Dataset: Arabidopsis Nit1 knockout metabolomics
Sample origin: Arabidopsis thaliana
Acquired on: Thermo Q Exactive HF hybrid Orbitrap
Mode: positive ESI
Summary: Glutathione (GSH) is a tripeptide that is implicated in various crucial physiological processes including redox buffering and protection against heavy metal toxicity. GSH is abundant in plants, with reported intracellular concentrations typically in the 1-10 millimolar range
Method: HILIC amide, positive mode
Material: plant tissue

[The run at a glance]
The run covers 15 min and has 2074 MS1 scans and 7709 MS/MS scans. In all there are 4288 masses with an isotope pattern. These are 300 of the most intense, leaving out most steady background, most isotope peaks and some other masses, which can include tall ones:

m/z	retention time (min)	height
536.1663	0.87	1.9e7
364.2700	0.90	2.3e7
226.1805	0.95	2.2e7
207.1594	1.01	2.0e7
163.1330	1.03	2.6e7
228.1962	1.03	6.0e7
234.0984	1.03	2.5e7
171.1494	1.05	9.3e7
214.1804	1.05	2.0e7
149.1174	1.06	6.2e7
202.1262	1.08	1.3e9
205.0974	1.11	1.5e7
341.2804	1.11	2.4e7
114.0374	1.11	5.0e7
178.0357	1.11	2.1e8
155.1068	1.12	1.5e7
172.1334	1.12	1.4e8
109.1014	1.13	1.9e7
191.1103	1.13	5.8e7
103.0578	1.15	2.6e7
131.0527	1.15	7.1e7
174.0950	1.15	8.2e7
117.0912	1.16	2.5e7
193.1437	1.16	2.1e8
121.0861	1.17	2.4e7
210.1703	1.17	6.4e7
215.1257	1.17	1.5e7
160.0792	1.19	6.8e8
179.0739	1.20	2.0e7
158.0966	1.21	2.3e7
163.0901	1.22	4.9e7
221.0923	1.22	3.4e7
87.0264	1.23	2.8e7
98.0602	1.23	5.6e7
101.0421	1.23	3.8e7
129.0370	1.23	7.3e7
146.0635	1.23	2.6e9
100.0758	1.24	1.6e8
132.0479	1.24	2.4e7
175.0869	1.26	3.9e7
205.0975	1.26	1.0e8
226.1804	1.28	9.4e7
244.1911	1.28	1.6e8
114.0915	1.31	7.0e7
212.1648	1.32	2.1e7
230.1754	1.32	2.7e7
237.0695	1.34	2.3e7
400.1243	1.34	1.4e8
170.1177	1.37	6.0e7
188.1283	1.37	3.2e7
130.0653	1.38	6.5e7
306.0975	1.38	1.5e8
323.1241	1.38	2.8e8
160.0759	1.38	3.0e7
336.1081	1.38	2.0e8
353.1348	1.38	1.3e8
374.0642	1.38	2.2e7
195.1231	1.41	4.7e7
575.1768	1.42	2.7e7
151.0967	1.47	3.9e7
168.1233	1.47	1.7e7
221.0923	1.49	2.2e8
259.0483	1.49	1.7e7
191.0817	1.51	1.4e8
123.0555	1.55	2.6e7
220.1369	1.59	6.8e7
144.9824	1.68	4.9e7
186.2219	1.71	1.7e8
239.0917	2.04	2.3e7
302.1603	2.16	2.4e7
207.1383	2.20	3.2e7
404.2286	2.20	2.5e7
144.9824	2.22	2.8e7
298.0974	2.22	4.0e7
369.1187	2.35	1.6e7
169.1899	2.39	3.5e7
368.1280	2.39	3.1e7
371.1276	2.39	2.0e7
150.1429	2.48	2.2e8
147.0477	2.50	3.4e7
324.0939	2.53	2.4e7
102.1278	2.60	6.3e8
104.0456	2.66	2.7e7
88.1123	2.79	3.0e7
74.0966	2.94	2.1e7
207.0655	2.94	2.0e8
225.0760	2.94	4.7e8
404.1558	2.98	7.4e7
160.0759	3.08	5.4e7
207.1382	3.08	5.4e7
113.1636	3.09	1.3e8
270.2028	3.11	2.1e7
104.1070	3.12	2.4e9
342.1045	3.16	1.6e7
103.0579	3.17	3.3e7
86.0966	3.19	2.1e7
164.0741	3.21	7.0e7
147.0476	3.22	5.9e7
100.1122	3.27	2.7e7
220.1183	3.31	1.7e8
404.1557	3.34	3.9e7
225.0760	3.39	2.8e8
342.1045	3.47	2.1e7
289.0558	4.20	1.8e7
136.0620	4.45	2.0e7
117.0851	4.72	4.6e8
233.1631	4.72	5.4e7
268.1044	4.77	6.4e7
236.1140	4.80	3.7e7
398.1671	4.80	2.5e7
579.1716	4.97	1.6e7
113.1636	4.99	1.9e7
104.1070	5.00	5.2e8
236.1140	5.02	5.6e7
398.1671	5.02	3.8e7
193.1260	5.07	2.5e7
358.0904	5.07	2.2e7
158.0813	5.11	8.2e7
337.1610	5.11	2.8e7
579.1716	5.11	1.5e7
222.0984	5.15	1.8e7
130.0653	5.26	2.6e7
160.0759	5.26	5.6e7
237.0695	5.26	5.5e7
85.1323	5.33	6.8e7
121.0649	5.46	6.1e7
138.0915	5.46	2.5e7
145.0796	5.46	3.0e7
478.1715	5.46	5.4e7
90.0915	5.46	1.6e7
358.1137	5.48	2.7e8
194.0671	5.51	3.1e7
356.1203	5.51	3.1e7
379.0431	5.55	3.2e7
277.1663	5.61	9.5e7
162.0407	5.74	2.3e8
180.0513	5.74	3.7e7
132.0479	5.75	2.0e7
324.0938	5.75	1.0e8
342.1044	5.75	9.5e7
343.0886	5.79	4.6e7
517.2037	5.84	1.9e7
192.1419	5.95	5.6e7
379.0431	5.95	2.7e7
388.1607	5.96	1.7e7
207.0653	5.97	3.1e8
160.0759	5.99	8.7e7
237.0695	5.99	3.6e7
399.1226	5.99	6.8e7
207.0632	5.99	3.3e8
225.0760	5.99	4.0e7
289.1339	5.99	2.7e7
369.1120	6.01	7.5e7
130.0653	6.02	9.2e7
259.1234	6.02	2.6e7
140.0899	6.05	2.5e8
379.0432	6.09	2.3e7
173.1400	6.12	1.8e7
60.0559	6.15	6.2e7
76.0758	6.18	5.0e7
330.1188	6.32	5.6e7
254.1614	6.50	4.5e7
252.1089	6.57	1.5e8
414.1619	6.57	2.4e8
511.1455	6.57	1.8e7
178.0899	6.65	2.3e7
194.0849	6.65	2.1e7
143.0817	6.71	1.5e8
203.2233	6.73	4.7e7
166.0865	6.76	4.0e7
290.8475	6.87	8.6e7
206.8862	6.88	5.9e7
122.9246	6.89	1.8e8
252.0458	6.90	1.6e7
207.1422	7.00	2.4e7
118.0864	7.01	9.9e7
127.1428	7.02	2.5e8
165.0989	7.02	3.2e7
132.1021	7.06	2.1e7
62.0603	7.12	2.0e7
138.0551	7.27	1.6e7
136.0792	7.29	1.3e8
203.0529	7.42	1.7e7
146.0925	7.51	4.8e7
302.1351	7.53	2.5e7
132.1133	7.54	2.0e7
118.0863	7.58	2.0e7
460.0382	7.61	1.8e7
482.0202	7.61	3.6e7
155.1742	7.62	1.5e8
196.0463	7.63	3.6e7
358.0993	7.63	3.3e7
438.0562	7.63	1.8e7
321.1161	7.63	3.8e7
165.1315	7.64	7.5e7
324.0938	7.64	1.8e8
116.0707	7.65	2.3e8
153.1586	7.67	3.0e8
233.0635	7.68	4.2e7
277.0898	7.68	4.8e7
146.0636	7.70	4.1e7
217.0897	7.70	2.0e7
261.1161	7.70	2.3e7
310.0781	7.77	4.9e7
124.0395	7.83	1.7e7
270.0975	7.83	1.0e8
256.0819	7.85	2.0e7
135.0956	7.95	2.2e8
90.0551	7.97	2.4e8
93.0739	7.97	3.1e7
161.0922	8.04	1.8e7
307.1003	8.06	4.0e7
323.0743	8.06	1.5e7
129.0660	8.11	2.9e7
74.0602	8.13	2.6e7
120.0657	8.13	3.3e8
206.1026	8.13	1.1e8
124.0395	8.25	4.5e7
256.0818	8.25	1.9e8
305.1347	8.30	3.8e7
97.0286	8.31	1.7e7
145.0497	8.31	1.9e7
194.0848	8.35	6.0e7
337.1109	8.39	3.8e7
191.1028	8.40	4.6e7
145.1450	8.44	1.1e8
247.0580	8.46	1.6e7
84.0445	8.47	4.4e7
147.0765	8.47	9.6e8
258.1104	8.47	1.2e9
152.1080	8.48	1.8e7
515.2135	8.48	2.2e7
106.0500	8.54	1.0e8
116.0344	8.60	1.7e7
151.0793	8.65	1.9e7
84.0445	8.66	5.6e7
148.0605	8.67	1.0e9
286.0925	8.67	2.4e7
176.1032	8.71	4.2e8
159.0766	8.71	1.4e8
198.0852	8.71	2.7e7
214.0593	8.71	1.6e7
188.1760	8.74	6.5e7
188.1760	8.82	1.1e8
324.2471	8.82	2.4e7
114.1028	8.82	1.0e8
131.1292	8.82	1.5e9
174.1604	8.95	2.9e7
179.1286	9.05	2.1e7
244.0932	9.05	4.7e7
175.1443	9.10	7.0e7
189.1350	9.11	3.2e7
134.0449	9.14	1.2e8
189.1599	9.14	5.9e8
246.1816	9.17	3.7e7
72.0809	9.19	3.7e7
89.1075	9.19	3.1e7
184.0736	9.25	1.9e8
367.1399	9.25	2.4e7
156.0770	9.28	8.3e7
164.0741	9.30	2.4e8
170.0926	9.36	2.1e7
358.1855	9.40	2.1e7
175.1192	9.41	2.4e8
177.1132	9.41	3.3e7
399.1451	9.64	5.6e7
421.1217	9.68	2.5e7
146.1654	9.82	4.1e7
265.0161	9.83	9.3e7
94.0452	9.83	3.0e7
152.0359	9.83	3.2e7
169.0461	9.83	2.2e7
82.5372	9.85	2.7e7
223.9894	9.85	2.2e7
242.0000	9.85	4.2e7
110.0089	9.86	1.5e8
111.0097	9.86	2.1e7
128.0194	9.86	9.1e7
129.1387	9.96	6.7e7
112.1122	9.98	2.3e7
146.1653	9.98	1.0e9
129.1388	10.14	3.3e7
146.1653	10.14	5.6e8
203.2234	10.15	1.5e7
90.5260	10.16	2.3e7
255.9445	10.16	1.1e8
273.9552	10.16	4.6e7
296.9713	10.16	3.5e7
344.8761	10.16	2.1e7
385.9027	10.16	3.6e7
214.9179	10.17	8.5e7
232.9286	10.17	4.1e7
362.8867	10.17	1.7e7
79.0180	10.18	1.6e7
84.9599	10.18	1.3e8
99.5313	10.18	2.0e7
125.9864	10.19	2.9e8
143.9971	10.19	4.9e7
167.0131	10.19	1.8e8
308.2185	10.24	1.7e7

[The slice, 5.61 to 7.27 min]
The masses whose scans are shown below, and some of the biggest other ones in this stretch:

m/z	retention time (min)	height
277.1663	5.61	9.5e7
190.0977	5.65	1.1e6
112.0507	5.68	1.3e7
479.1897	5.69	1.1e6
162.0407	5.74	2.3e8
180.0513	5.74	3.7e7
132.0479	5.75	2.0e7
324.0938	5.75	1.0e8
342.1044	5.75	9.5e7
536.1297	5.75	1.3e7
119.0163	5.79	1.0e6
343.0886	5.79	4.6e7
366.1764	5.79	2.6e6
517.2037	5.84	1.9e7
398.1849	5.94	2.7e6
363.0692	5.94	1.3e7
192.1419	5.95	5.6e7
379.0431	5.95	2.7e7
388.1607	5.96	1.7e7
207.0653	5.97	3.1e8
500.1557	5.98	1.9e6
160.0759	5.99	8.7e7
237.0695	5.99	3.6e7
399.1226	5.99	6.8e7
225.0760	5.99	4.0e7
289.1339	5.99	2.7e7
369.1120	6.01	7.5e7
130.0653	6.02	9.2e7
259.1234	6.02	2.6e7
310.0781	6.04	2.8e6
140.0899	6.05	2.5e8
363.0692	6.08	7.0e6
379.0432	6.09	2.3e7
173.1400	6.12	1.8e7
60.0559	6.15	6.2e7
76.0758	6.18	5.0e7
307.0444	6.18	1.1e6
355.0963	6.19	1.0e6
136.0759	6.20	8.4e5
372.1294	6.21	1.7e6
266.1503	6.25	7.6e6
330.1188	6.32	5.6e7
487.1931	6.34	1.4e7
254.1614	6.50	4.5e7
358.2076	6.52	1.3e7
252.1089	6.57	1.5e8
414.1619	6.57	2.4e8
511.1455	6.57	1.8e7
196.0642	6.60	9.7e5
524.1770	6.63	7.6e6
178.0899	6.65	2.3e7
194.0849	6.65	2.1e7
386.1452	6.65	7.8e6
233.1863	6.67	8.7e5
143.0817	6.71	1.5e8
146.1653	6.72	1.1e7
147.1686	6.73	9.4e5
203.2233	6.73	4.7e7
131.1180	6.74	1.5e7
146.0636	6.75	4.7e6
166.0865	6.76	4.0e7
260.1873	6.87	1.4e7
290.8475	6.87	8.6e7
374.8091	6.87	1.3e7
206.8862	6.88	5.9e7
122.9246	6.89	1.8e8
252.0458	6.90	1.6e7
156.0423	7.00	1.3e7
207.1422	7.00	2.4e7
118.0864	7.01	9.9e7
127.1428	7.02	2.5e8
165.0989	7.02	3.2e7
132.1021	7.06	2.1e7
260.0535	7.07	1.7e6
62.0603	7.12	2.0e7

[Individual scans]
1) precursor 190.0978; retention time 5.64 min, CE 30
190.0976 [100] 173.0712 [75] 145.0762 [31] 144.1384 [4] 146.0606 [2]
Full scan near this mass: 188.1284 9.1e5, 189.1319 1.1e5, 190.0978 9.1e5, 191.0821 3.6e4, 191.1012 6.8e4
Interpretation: Ion C10H12N3O+, likely [M+H]+ of C10H11N3O; structure open.
Ranked candidates for C10H11N3O [M+H]+:
- 2-(5-hydroxy-1H-indol-3-yl)ethanimidamide, N=C(N)Cc1c[nH]c2ccc(O)cc12 (48%)
- NNC(=O)Cc1c[nH]c2ccccc12 (5%)
- something else (47%)
Peak formulas, by exact mass:
- m/z 145.0762 C9H9N2+ loss of CH3NO
- m/z 173.0712 C10H9N2O+ loss of NH3
- m/z 190.0976 C10H12N3O+ (precursor)

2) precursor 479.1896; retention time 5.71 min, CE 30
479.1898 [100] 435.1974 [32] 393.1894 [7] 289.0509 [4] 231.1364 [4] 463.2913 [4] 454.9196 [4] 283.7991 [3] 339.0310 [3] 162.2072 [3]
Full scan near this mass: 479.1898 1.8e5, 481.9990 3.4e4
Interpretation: Ion formula C22H32NaO10+; adduct and structure open. Another ion of the same compound would help confirm this.

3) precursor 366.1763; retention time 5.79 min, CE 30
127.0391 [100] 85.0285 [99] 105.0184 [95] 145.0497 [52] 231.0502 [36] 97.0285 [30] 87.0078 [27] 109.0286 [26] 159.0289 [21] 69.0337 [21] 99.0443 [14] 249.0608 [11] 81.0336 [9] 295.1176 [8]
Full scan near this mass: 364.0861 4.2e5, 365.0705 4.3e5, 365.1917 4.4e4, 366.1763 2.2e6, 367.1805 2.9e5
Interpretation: Ion C15H28NO9+, likely [M+NH4]+ of C15H24O9; structure open.
Ranked candidates for C15H24O9 [M+NH4]+:
- CCC=CCCOC1OC(COC(=O)CC(=O)O)C(O)C(O)C1O (43%)
- something else (57%)
Peak formulas, by exact mass:
- m/z 69.0337 C4H5O+
- m/z 81.0336 C5H5O+
- m/z 85.0285 C4H5O2+
- m/z 87.0078 C3H3O3+
- m/z 97.0285 C5H5O2+
- m/z 99.0443 C5H7O2+
- m/z 105.0184 C3H5O4+
- m/z 109.0286 C6H5O2+
- m/z 127.0391 C6H7O3+
- m/z 145.0497 C6H9O4+
- m/z 159.0289 C6H7O5+
- m/z 249.0608 C9H13O8+ loss of C6H15NO
- m/z 295.1176 C15H19O6+

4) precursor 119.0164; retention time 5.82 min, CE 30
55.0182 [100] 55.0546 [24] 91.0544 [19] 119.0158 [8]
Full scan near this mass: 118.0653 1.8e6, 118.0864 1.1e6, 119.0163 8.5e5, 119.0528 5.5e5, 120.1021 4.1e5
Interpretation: Ion formula C4H7O2S+; adduct and structure open.
Ranked candidates:
- 3-methylsulfinylpropanoic acid, C[S+]([O-])CCC(=O)O as [M+H-H2O]+ (22%)
- methylsulfanyl prop-2-enoate, C=CC(=O)OSC as [M+H]+ (6%)
- something else (72%)
Peak formulas, by exact mass:
- m/z 55.0182 C3H3O+ loss of CH4OS
- m/z 55.0546 C4H7+ loss of O2S
- m/z 119.0158 C4H7O2S+ (precursor)

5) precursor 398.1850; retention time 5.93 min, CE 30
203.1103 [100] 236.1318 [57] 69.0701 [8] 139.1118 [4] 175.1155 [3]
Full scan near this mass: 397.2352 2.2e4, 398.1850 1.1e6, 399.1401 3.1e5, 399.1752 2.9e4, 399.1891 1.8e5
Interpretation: Tentative composition C16H32NO8S+.
Peak formulas, by exact mass:
- m/z 69.0701 C5H9+
- m/z 203.1103 C10H19O2S+ loss of C6H13NO6
- m/z 236.1318 C10H22NO3S+ loss of C6H10O5

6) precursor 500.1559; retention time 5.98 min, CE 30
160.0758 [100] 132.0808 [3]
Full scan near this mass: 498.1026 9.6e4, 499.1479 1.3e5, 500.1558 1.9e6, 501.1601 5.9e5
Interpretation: Level 4: C25H26NO10+.
Peak formulas, by exact mass:
- m/z 160.0758 C10H10NO+

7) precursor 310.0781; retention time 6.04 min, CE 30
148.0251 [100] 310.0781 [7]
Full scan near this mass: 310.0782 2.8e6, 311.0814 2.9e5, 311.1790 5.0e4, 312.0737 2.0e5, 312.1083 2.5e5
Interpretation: Tentative composition C11H20NO5S2+.
Ranked candidates for C11H19NO5S2 [M+H]+:
- CSC=CCC(=N)SC1OC(CO)C(O)C(O)C1O (in silico) (12%)
- something else (88%)
Peak formulas, by exact mass:
- m/z 148.0251 C5H10NS2+ loss of C6H10O5
- m/z 310.0781 C11H20NO5S2+ (precursor)

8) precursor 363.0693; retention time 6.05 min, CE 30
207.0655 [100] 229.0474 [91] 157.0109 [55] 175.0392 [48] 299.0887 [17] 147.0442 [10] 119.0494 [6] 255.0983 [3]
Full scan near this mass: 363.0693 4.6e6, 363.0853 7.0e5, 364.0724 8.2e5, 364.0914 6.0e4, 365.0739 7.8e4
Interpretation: Ion formula C15H16NaO9+; adduct and structure open. Class: Cinnamic acids and derivatives.
Peak formulas, by exact mass:
- m/z 119.0494 C8H7O+
- m/z 147.0442 C9H7O2+
- m/z 157.0109 C4H6NaO5+
- m/z 175.0392 C10H7O3+ loss of C5H9NaO6
- m/z 207.0655 C11H11O4+ loss of C4H5NaO5
- m/z 229.0474 C11H10NaO4+ loss of C4H6O5

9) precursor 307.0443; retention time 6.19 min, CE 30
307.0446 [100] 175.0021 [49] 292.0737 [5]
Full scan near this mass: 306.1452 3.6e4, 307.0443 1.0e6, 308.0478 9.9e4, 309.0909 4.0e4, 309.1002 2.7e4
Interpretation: Ion formula C10H12KN4O5+; adduct and structure open. Another ion of the same compound would help confirm this.
Peak formulas, by exact mass:
- m/z 175.0021 C5H4KN4O+ loss of C5H8O4
- m/z 307.0446 C10H12KN4O5+ (precursor)

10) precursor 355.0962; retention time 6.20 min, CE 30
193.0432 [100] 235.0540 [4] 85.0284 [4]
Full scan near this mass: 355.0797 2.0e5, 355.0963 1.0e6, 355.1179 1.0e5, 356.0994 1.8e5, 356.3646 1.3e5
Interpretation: Ion C15H19N2O6S+, likely [M+H]+ of C15H18N2O6S; structure open.
Peak formulas, by exact mass:
- m/z 193.0432 C9H9N2OS+ loss of C6H10O5
- m/z 235.0540 C11H11N2O2S+ loss of C4H8O4

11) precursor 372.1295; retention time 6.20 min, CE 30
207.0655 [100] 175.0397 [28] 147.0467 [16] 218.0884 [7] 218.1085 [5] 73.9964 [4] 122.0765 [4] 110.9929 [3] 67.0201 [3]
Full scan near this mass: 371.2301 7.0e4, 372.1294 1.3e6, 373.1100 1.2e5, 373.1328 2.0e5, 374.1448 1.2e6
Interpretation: Ion formula C16H22NO9+; adduct and structure open.
Peak formulas, by exact mass:
- m/z 175.0397 C10H7O3+ loss of C6H15NO6
- m/z 207.0655 C11H11O4+ loss of C5H11NO5

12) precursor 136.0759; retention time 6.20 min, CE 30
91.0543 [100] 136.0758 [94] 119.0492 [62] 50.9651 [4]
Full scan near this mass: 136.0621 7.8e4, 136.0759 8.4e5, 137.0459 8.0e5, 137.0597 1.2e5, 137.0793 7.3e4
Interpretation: Ion formula C8H10NO+; adduct and structure open.
Peak formulas, by exact mass:
- m/z 91.0543 C7H7+ loss of CH3NO
- m/z 119.0492 C8H7O+ loss of NH3
- m/z 136.0758 C8H10NO+ (precursor)

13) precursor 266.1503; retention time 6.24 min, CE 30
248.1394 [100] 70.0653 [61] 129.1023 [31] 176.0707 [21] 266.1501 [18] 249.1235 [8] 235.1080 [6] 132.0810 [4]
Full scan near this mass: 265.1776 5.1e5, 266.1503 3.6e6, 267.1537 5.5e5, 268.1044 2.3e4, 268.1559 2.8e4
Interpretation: Ion formula C13H20N3O3+; adduct and structure open.
Peak formulas, by exact mass:
- m/z 70.0653 C4H8N+ loss of C9H12N2O3
- m/z 129.1023 C6H13N2O+ loss of C7H7NO2
- m/z 176.0707 C10H10NO2+ loss of C3H10N2O
- m/z 235.1080 C12H15N2O3+ loss of CH5N
- m/z 248.1394 C13H18N3O2+ loss of H2O
- m/z 249.1235 C13H17N2O3+ loss of NH3
- m/z 266.1501 C13H20N3O3+ (precursor)

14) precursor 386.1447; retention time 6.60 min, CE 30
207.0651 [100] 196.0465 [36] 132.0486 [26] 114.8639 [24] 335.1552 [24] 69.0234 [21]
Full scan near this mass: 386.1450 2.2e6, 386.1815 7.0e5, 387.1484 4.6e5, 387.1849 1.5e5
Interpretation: Ion formula C17H24NO9+; adduct and structure open. This scan alone may not settle the call.

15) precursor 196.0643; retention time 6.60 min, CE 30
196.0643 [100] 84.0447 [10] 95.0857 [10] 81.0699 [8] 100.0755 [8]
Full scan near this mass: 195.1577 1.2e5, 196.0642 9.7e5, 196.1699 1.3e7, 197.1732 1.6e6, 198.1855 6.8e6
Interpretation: [M+H]+ of C6H13NO4S; probably MES, O=S(=O)(O)CCN1CCOCC1 or a near isomer. The spectrum may be mixed.
Ranked candidates for C6H13NO4S [M+H]+:
- MES, O=S(=O)(O)CCN1CCOCC1 (47%)
- something else (53%)
Peak formulas, by exact mass:
- m/z 81.0699 C6H9+
- m/z 84.0447 C4H6NO+
- m/z 100.0755 C5H10NO+ loss of CH4O3S
- m/z 196.0643 C6H14NO4S+ (precursor)

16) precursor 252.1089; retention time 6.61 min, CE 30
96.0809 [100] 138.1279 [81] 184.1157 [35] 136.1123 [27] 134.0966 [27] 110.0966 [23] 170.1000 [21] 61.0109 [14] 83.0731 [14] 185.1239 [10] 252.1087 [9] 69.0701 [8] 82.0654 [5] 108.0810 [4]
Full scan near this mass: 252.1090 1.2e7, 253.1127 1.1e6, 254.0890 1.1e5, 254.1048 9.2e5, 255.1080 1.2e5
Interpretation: Tentative composition C10H22NO2S2+. Another ion of the same compound would help confirm this.
Peak formulas, by exact mass:
- m/z 61.0109 C2H5S+ loss of C8H17NO2S
- m/z 69.0701 C5H9+ loss of C5H13NO2S2
- m/z 82.0654 C5H8N+
- m/z 96.0809 C6H10N+
- m/z 110.0966 C7H12N+
- m/z 134.0966 C9H12N+
- m/z 136.1123 C9H14N+
- m/z 138.1279 C9H16N+
- m/z 170.1000 C9H16NS+
- m/z 184.1157 C10H18NS+
- m/z 252.1087 C10H22NO2S2+ (precursor)

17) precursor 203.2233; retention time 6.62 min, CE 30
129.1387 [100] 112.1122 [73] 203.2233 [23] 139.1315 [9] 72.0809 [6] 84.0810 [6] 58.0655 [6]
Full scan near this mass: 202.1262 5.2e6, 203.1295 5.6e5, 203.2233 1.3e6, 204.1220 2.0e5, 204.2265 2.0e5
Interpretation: Ion C10H27N4+, likely [M+H]+ of C10H26N4; structure open. Class: Organonitrogen compounds.
Peak formulas, by exact mass:
- m/z 58.0655 C3H8N+ loss of C7H19N3
- m/z 72.0809 C4H10N+ loss of C6H17N3
- m/z 84.0810 C5H10N+
- m/z 129.1387 C7H17N2+ loss of C3H10N2
- m/z 203.2233 C10H27N4+ (precursor)

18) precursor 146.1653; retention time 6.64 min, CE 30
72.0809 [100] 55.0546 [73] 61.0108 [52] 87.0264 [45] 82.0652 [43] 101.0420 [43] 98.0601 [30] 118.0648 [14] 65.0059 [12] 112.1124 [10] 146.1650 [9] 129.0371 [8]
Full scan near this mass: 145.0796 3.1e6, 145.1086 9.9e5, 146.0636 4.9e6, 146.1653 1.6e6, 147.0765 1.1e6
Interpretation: [M+H]+ of C7H19N3; probably spermidine, NCCCCNCCCN or a near isomer. The spectrum may be mixed.

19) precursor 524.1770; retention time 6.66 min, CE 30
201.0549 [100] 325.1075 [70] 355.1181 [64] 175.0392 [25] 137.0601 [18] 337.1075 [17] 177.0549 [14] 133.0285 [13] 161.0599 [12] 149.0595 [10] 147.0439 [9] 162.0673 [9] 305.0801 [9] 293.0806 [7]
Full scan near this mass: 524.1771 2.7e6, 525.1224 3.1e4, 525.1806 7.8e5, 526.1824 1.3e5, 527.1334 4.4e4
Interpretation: Tentatively Feruloylmalate(4-O-8)Coniferyl alcohol-2, COc1cc(C(O)C(CO)Oc2ccc(C=CC(=O)OC(CC(=O)O)C(=O)O)cc2OC)ccc1O (C24H26O12, [M+NH4]+).
Ranked candidates for C24H26O12 [M+NH4]+:
- Feruloylmalate(4-O-8)Coniferyl alcohol-2, COc1cc(C(O)C(CO)Oc2ccc(C=CC(=O)OC(CC(=O)O)C(=O)O)cc2OC)ccc1O (61%)
- something else (39%)
Peak formulas, by exact mass:
- m/z 133.0285 C8H5O2+
- m/z 137.0601 C8H9O2+
- m/z 147.0439 C9H7O2+
- m/z 149.0595 C9H9O2+
- m/z 161.0599 C10H9O2+
- m/z 175.0392 C10H7O3+
- m/z 177.0549 C10H9O3+
- m/z 201.0549 C12H9O3+
- m/z 325.1075 C19H17O5+ loss of C5H13NO7
- m/z 355.1181 C20H19O6+ loss of C4H11NO6

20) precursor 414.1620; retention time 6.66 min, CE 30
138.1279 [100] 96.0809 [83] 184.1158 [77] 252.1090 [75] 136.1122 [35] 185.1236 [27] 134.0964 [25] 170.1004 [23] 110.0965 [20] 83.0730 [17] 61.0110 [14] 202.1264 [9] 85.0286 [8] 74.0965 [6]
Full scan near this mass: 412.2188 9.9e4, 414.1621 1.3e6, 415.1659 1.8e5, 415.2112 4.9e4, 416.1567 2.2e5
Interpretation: Ion C16H32NO7S2+, likely [M+H]+ of C16H31NO7S2; structure open. Class: Organooxygen compounds.
Ranked candidates for C16H31NO7S2 [M+H]+:
- CS(=O)CCCCCCCCC(=NO)SC1OC(CO)C(O)C(O)C1O (15%)
- something else (85%)
Peak formulas, by exact mass:
- m/z 61.0110 C2H5S+
- m/z 74.0965 C4H12N+
- m/z 85.0286 C4H5O2+
- m/z 96.0809 C6H10N+
- m/z 110.0965 C7H12N+
- m/z 134.0964 C9H12N+
- m/z 136.1122 C9H14N+
- m/z 138.1279 C9H16N+
- m/z 170.1004 C9H16NS+
- m/z 184.1158 C10H18NS+
- m/z 202.1264 C10H20NOS+
- m/z 252.1090 C10H22NO2S2+ loss of C6H10O5

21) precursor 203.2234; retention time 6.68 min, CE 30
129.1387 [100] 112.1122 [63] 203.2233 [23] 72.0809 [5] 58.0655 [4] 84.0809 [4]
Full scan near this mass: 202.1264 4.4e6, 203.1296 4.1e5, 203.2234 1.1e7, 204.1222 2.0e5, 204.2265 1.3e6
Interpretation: Ion C10H27N4+, likely [M+H]+ of C10H26N4; structure open. Class: Organonitrogen compounds.
Peak formulas, by exact mass:
- m/z 58.0655 C3H8N+ loss of C7H19N3
- m/z 72.0809 C4H10N+ loss of C6H17N3
- m/z 84.0809 C5H10N+
- m/z 129.1387 C7H17N2+ loss of C3H10N2
- m/z 203.2233 C10H27N4+ (precursor)

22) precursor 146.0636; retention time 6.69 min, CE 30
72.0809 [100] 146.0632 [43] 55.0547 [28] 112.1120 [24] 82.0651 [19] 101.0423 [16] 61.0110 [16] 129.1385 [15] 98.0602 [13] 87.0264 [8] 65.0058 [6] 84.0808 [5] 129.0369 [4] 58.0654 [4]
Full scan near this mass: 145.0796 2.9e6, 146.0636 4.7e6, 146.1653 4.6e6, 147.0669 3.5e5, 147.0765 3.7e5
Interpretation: Tentatively 5-methylsulfinylpentyl nitrile, C[S+]([O-])CCCCC#N or a related isomer (C6H11NOS, [M+H]+). Class: Sulfoxides. The spectrum may be mixed.
Ranked candidates for C6H11NOS [M+H]+:
- 5-methylsulfinylpentyl nitrile, C[S+]([O-])CCCCC#N (39%)
- something else (61%)
Peak formulas, by exact mass:
- m/z 55.0547 C4H7+ loss of C2H5NOS
- m/z 61.0110 C2H5S+ loss of C4H7NO
- m/z 65.0058 CH5OS+ loss of C5H7N
- m/z 72.0809 C4H10N+ loss of C2H2OS
- m/z 82.0651 C5H8N+ loss of CH4OS
- m/z 84.0808 C5H10N+ loss of CH2OS
- m/z 87.0264 C4H7S+ loss of C2H5NO
- m/z 98.0602 C5H8NO+ loss of CH4S
- m/z 101.0423 C5H9S+ loss of CH3NO
- m/z 129.0369 C6H9OS+ loss of NH3
- m/z 146.0632 C6H12NOS+ (precursor)

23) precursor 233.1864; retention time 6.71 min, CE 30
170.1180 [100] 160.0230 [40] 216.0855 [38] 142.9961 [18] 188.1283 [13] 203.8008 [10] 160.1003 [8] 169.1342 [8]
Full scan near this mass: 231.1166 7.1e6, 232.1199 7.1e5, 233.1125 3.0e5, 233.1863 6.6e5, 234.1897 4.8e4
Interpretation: Ion C11H25N2O3+, likely [M+NH4]+ of C11H21NO3; structure open.
Ranked candidates for C11H21NO3 [M+NH4]+:
- CN(C)C(=O)CCCCCCCC(=O)O (in silico) (8%)
- ethyl 9-amino-9-oxononanoate, CCOC(=O)CCCCCCCC(N)=O (6%)
- something else (86%)
Peak formulas, by exact mass:
- m/z 169.1342 C9H17N2O+
- m/z 170.1180 C9H16NO2+
- m/z 188.1283 C9H18NO3+ loss of C2H7N

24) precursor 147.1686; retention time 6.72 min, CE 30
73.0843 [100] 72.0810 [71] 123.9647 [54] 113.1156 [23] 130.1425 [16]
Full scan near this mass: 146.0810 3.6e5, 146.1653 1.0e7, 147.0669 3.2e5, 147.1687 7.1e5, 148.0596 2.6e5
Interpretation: Ion formula C7H20N3+; adduct and structure open. What was isolated is the M+1 isotope of that ion. The spectrum may be mixed.

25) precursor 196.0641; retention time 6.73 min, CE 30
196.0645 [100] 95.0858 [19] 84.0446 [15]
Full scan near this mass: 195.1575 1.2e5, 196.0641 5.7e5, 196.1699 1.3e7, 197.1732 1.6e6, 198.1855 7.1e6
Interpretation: Ion formula C6H14NO4S+; adduct and structure open. This scan alone may not settle the call. The spectrum may be mixed.

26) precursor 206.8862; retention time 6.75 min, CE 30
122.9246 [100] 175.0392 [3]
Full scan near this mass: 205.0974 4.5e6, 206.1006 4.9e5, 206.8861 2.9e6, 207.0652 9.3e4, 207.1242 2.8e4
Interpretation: Reads as inorganic or metal-containing ion.

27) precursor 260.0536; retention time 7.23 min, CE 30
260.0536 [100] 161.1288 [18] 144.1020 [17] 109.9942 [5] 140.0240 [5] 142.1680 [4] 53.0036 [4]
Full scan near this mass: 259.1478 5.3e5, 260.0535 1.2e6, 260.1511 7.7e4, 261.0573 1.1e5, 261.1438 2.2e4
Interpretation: Tentative composition C6H15NO8P+. This scan alone may not settle the call.

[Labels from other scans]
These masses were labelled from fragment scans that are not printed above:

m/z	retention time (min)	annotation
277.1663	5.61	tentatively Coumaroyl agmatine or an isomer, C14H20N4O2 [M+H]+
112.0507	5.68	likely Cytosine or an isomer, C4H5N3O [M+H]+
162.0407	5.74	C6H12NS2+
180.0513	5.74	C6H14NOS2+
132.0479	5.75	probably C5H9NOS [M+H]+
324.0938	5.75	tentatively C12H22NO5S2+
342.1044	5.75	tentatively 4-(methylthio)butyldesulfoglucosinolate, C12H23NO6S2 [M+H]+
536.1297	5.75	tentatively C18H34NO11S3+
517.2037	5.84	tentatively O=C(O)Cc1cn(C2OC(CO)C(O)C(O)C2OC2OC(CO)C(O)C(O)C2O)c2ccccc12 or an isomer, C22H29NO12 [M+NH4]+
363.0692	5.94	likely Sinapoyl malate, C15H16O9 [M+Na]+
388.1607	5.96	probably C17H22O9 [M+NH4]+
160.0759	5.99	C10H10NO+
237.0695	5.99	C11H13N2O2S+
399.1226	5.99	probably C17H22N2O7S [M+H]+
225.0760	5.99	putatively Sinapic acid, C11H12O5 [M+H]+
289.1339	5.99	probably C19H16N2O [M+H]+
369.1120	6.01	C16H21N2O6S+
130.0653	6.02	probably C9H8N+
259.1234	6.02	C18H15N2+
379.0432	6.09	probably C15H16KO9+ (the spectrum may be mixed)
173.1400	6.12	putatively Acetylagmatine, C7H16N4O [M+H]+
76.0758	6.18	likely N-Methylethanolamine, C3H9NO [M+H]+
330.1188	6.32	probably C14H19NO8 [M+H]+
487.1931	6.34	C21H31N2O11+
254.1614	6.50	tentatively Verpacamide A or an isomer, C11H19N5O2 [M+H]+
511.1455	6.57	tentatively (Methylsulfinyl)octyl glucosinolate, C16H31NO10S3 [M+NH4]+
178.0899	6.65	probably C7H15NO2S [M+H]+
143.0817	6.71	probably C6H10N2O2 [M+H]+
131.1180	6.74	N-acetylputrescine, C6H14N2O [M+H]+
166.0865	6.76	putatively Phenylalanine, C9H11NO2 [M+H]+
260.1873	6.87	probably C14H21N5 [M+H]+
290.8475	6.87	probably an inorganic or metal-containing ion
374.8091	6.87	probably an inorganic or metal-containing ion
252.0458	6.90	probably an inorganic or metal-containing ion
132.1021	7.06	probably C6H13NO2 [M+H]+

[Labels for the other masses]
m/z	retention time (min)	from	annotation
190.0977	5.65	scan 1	probably C10H11N3O [M+H]+
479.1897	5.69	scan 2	probably C22H32NaO10+
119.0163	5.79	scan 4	C4H7O2S+
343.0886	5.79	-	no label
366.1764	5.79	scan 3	probably C15H24O9 [M+NH4]+
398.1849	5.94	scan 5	tentatively C16H32NO8S+
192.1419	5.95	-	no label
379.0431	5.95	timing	probably [M+K]+ of the molecule that gives 363.0692 (likely Sinapoyl malate)
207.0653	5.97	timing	probably [M+H-H2O]+ of the molecule that gives 225.0760 (putatively Sinapic acid)
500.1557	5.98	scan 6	C25H26NO10+
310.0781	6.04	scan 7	tentatively C11H20NO5S2+
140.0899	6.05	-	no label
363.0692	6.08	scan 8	C15H16NaO9+
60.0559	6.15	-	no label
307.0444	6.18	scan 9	probably C10H12KN4O5+
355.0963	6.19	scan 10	probably C15H18N2O6S [M+H]+
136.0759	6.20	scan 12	C8H10NO+
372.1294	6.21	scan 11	C16H22NO9+
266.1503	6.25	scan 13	C13H20N3O3+
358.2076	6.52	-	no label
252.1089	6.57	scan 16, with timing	C10H22NO2S2+, probably an in-source fragment of the molecule that gives 414.1619 (C16H31NO7S2)
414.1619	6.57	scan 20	probably C16H31NO7S2 [M+H]+
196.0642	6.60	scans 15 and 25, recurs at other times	likely MES or an isomer, C6H13NO4S [M+H]+ (the spectrum may be mixed), usually a lab contaminant (perhaps background, or a peak's tail)
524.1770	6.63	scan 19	tentatively Feruloylmalate(4-O-8)Coniferyl alcohol-2, C24H26O12 [M+NH4]+
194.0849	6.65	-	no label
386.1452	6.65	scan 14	probably C17H24NO9+
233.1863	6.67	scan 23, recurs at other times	probably C11H21NO3 [M+NH4]+ (perhaps background, or a peak's tail)
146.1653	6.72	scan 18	likely spermidine or an isomer, C7H19N3 [M+H]+ (the spectrum may be mixed)
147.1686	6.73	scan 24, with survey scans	probably an isotope peak of 146.1653
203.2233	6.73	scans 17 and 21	probably C10H26N4 [M+H]+
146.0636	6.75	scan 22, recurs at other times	tentatively 5-methylsulfinylpentyl nitrile or an isomer, C6H11NOS [M+H]+ (the spectrum may be mixed) (perhaps background, or a peak's tail)
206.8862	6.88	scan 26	probably an inorganic or metal-containing ion
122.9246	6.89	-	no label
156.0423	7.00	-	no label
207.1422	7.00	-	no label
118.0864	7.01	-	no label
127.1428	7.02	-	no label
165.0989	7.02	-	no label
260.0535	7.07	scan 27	tentatively C6H15NO8P+
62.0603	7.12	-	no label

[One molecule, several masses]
- At 5.94 min, 2 masses probably come from one molecule, likely Sinapoyl malate (C15H16O9): 363.0692 [M+Na]+ and 379.0431 [M+K]+.
- At 5.99 min, 2 masses probably come from one molecule, putatively Sinapic acid (C11H12O5): 225.0760 [M+H]+ and 207.0653 [M+H-H2O]+.
- At 6.57 min, 2 masses probably come from one molecule, C16H31NO7S2: 414.1619 [M+H]+ and 252.1089 fragment.